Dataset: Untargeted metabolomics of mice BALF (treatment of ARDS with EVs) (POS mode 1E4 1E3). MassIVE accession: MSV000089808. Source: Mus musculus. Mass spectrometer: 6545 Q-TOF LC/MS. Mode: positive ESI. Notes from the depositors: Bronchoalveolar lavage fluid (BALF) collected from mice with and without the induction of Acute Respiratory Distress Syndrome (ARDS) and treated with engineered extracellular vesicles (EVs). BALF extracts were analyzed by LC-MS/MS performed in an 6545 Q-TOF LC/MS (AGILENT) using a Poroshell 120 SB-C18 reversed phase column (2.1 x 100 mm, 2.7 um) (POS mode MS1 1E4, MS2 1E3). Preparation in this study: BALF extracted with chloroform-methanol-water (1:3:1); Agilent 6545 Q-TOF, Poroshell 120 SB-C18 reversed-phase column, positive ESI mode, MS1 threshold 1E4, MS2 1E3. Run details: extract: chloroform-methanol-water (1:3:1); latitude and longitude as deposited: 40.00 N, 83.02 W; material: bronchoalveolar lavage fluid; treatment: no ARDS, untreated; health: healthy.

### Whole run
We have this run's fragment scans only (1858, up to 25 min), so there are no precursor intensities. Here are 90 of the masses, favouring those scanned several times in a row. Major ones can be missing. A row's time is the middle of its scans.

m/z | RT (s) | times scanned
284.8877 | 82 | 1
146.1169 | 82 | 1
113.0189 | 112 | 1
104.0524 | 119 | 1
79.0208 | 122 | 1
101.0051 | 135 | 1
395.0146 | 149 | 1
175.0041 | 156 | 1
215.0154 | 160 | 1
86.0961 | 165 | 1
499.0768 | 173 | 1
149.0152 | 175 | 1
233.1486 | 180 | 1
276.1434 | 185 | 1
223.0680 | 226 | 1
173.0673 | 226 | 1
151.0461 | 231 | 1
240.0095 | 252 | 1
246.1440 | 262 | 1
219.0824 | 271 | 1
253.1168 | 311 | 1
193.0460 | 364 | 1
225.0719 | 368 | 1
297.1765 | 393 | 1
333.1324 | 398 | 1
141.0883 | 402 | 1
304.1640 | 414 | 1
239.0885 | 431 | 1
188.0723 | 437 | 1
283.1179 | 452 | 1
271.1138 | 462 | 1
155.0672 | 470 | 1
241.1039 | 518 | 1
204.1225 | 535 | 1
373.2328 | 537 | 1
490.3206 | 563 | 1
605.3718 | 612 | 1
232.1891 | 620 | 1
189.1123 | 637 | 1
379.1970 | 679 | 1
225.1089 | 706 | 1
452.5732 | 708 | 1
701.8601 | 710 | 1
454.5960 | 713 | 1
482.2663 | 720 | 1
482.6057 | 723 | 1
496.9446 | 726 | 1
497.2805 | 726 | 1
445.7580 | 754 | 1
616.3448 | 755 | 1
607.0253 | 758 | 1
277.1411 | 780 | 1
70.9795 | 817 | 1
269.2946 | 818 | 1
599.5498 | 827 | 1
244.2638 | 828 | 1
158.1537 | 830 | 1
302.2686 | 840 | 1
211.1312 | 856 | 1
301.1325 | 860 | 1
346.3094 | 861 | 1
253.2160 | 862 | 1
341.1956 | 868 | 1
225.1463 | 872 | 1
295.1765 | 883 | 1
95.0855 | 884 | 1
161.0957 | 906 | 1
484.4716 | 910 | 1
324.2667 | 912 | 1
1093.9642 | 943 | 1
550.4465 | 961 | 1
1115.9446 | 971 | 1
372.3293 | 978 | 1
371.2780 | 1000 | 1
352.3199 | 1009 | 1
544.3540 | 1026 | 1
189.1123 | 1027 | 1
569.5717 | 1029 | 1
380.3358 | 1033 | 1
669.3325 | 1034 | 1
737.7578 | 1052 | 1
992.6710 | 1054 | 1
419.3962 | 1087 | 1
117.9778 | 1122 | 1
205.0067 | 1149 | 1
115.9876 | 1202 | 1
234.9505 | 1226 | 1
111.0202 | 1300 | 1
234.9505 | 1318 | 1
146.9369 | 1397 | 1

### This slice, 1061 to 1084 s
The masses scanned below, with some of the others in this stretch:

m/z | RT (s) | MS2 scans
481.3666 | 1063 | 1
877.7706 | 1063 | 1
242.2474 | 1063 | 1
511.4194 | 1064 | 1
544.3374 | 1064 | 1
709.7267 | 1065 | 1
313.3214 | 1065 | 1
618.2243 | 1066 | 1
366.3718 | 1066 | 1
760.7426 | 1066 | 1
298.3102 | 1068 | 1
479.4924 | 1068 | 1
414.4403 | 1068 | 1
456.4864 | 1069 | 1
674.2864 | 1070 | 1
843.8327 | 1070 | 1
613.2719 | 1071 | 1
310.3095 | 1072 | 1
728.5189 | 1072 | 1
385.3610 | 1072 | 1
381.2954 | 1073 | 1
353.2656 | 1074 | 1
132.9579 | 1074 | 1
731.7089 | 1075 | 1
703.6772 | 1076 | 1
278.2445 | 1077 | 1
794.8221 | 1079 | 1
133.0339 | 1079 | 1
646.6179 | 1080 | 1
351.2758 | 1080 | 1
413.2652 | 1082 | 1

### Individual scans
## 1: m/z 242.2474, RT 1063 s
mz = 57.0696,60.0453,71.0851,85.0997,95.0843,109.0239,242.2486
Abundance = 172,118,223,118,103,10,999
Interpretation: Ion C15H32NO+, likely [M+H]+ of C15H31NO; structure open. Estimated probability 0.93.
Annotated peaks:
  242.2486 precursor
  95.0843 C7H11+
  85.0997 C6H13+ (loss of C9H19NO)
  71.0851 C5H11+ (loss of C10H21NO)
  60.0453 C2H6NO+ (loss of C13H26)
  57.0696 C4H9+ (loss of C11H23NO)
Candidates for C15H31NO [M+H]+, with the chance of each:
  Pentadecanamide, CCCCCCCCCCCCCCC(N)=O 20%
  N-tridecylacetamide, CCCCCCCCCCCCCNC(C)=O 6%
  not listed 74%

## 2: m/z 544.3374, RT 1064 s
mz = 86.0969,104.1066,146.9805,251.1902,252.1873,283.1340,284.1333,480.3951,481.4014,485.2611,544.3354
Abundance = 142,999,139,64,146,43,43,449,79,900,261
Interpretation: Ion C26H52NNaO7P+, likely [M+Na]+ of C26H52NO7P; structure open. Estimated probability 0.79. Class: Glycerophospholipids.
Annotated peaks:
  544.3354 precursor
  485.2611 C23H43NaO7P+ (loss of C3H9N)
  146.9805 C2H5NaO4P+
  104.1066 C5H14NO+
  86.0969 C5H12N+

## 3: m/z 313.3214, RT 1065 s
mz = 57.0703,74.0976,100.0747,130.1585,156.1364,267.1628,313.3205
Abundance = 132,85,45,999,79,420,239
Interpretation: Ion C19H41N2O+, likely [M+H]+ of C19H40N2O; structure open. Estimated probability 0.96. Class: Organic carbonic acids and derivatives.
Annotated peaks:
  313.3205 precursor
  130.1585 C8H20N+ (loss of C11H21NO)
  100.0747 C5H10NO+
  57.0703 C4H9+
Candidates for C19H40N2O [M+H]+, with the chance of each:
  1,1-dibutyl-3-decylurea, CCCCCCCCCCNC(=O)N(CCCC)CCCC 28%
  not listed 72%

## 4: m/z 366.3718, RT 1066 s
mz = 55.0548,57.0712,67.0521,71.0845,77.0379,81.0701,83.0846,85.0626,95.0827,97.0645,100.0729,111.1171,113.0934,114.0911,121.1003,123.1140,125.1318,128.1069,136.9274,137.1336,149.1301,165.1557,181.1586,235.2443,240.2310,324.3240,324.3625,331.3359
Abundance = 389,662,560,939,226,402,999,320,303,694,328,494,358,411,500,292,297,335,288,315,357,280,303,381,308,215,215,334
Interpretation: Tentatively the lipid FA 24:1 amide (C24H47NO, [M+H]+). Estimated probability 0.61.
Annotated peaks:
  331.3359 C24H43+ (loss of H2O + NH3)
  324.3625 C22H46N+ (loss of C2H2O)
  324.3240 C21H42NO+ (loss of C3H6)
  240.2310 C15H30NO+ (loss of C9H18)
  181.1586 C12H21O+ (loss of C12H27N)
  128.1069 C7H14NO+
  125.1318 C9H17+
  121.1003 C9H13+
  114.0911 C6H12NO+
  111.1171 C8H15+
  97.0645 C6H9O+
  83.0846 C6H11+
  81.0701 C6H9+
  77.0379 C6H5+
  71.0845 C5H11+
  55.0548 C4H7+

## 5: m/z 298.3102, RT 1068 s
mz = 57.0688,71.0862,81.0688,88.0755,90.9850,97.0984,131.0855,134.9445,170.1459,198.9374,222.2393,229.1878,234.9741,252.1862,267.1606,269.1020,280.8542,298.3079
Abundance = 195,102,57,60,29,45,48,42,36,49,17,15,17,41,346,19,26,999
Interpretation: Ion C19H40NO+, likely [M+H]+ of C19H39NO; structure open.

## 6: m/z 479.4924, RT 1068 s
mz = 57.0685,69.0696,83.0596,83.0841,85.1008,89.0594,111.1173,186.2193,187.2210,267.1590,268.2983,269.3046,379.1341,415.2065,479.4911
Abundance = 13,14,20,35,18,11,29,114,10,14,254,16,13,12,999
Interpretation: Ion C31H63N2O+, likely [M+H]+ of C31H62N2O; structure open. Estimated probability 0.92.
Annotated peaks:
  479.4911 precursor
  268.2983 C18H38N+
  111.1173 C8H15+
  85.1008 C6H13+
  83.0841 C6H11+
  83.0596 C4H7N2+
  69.0696 C5H9+
  57.0685 C4H9+
Candidates for C31H62N2O [M+H]+, with the chance of each:
  CCCCCCCCC=CCCCCCCCCNC(=O)NCCCCCCCCCCCC (in silico) 18%
  not listed 82%

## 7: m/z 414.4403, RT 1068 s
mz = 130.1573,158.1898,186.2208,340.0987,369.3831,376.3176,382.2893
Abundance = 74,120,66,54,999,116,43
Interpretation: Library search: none. Tentative formulas, best first: C25H56N3O+, score 0.10. Neutral losses: C2H7N to 369.3831.

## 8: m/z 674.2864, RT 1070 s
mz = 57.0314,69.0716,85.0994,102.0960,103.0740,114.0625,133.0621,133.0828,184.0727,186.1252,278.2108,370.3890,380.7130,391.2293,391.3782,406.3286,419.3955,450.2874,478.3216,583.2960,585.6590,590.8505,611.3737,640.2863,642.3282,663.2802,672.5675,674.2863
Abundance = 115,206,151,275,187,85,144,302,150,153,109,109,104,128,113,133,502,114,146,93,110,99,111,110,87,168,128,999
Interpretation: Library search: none. Formula: undetermined.

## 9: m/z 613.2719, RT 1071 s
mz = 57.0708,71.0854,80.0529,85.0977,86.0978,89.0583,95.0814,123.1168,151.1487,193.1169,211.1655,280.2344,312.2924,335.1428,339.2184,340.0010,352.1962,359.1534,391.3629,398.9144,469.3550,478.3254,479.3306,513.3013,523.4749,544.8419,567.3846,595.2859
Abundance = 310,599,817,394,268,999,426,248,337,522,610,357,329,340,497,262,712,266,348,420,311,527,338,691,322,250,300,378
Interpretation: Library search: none. Formula: undetermined.

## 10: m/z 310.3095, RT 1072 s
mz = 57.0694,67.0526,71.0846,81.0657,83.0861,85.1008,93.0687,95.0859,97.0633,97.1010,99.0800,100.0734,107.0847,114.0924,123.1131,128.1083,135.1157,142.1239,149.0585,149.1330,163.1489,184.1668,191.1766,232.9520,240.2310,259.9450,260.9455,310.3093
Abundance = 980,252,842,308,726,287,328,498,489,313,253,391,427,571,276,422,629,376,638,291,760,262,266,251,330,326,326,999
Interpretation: Tentatively the lipid FA 20:1 amide (C20H39NO, [M+H]+).

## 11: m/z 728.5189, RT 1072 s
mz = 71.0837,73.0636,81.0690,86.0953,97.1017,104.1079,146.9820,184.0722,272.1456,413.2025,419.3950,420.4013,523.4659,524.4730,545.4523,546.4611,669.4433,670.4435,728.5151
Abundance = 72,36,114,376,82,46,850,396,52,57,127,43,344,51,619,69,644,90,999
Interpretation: Ion C38H76NNaO8P+, likely [M+Na]+ of C38H76NO8P; structure open. Estimated probability 0.72. Class: Glycerophospholipids.
Annotated peaks:
  728.5151 precursor
  670.4435 C34H66NNaO8P+ (loss of C4H10)
  669.4433 C35H67NaO8P+ (loss of C3H9N)
  413.2025 C19H35NaO6P+
  272.1456 C11H23NNaO5+
  146.9820 C2H5NaO4P+
  97.1017 C7H13+
  86.0953 C5H12N+
  81.0690 C6H9+
  73.0636 C4H9O+

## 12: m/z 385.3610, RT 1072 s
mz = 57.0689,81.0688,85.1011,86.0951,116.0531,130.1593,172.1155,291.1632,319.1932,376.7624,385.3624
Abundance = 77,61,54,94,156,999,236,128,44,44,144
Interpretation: Ion C23H49N2S+, likely [M+H]+ of C23H48N2S; structure open. Estimated probability 0.94.
Annotated peaks:
  385.3624 precursor
  172.1155 C9H18NS+
  130.1593 C8H20N+
  116.0531 C5H10NS+
  86.0951 C5H12N+
  85.1011 C6H13+
  81.0688 C6H9+
  57.0689 C4H9+
Candidates for C23H48N2S [M+H]+, with the chance of each:
  CCCCCCCCCCCCCCNC(=S)N(CCCC)CCCC (in silico) 22%
  not listed 78%

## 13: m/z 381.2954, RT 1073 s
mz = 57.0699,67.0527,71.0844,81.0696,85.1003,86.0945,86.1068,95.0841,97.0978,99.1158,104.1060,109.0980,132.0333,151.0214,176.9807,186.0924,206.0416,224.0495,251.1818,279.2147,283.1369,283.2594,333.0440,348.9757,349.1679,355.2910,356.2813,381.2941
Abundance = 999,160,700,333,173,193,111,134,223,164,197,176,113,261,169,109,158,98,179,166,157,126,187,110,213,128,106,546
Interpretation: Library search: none. Formula: undetermined.

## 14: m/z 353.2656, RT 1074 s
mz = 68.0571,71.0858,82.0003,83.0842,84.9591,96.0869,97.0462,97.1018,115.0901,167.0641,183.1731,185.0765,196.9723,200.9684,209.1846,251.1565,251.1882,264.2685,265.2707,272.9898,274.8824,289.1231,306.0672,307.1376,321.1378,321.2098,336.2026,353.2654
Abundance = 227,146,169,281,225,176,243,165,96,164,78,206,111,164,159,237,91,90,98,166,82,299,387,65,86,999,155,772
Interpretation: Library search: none. Formula: undetermined.

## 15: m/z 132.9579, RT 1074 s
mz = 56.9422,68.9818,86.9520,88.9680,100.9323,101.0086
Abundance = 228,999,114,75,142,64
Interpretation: Reads as inorganic or metal-containing ion. Estimated probability 0.80.

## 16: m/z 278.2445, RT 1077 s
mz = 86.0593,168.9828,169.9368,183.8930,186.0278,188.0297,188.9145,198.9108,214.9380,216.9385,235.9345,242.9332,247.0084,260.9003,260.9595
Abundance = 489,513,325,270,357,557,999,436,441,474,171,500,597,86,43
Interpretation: The ion is C16H33NNaO+. Another ion of the same compound would help confirm this. Much of the strong signal is not assigned to this ion.

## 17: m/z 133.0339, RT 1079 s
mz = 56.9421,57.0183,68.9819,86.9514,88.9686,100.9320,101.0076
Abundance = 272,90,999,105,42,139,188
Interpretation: Reads as magnesium adduct ion (MgC3H9O4+). Estimated probability 0.74.

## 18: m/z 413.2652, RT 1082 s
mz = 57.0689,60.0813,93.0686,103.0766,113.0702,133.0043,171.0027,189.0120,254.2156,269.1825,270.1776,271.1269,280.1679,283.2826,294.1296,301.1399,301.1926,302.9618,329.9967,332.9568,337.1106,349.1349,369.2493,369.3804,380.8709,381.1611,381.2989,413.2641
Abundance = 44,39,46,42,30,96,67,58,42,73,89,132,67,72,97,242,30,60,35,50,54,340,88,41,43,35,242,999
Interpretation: Best ion formula, uncertain: C24H38NaO4+.

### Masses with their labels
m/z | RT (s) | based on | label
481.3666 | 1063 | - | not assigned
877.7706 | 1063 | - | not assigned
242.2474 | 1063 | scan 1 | probably C15H31NO [M+H]+
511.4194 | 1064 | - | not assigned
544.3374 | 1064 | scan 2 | probably C26H52NO7P [M+Na]+
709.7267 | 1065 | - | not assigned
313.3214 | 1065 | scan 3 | probably C19H40N2O [M+H]+
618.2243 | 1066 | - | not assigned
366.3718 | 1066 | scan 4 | tentatively FA 24:1 amide, C24H47NO [M+H]+, usually a lab contaminant
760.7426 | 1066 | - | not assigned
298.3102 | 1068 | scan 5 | probably C19H39NO [M+H]+
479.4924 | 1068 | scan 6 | probably C31H62N2O [M+H]+
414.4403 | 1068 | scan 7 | not assigned
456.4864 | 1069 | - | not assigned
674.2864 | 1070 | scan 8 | not assigned
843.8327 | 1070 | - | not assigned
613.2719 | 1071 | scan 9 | not assigned
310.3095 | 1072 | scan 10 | tentatively FA 20:1 amide, C20H39NO [M+H]+
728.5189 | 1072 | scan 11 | probably C38H76NO8P [M+Na]+
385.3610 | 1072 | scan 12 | probably C23H48N2S [M+H]+
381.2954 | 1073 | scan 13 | not assigned
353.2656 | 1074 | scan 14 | not assigned
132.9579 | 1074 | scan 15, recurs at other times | probably an inorganic or metal-containing ion (perhaps background, or a peak's tail)
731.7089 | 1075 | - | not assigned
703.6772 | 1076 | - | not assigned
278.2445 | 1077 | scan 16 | probably C16H33NNaO+ (the spectrum may be mixed)
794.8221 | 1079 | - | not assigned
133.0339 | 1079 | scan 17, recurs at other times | probably a magnesium adduct ion (perhaps background, or a peak's tail)
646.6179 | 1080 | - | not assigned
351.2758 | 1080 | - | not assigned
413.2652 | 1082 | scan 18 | tentatively C24H38NaO4+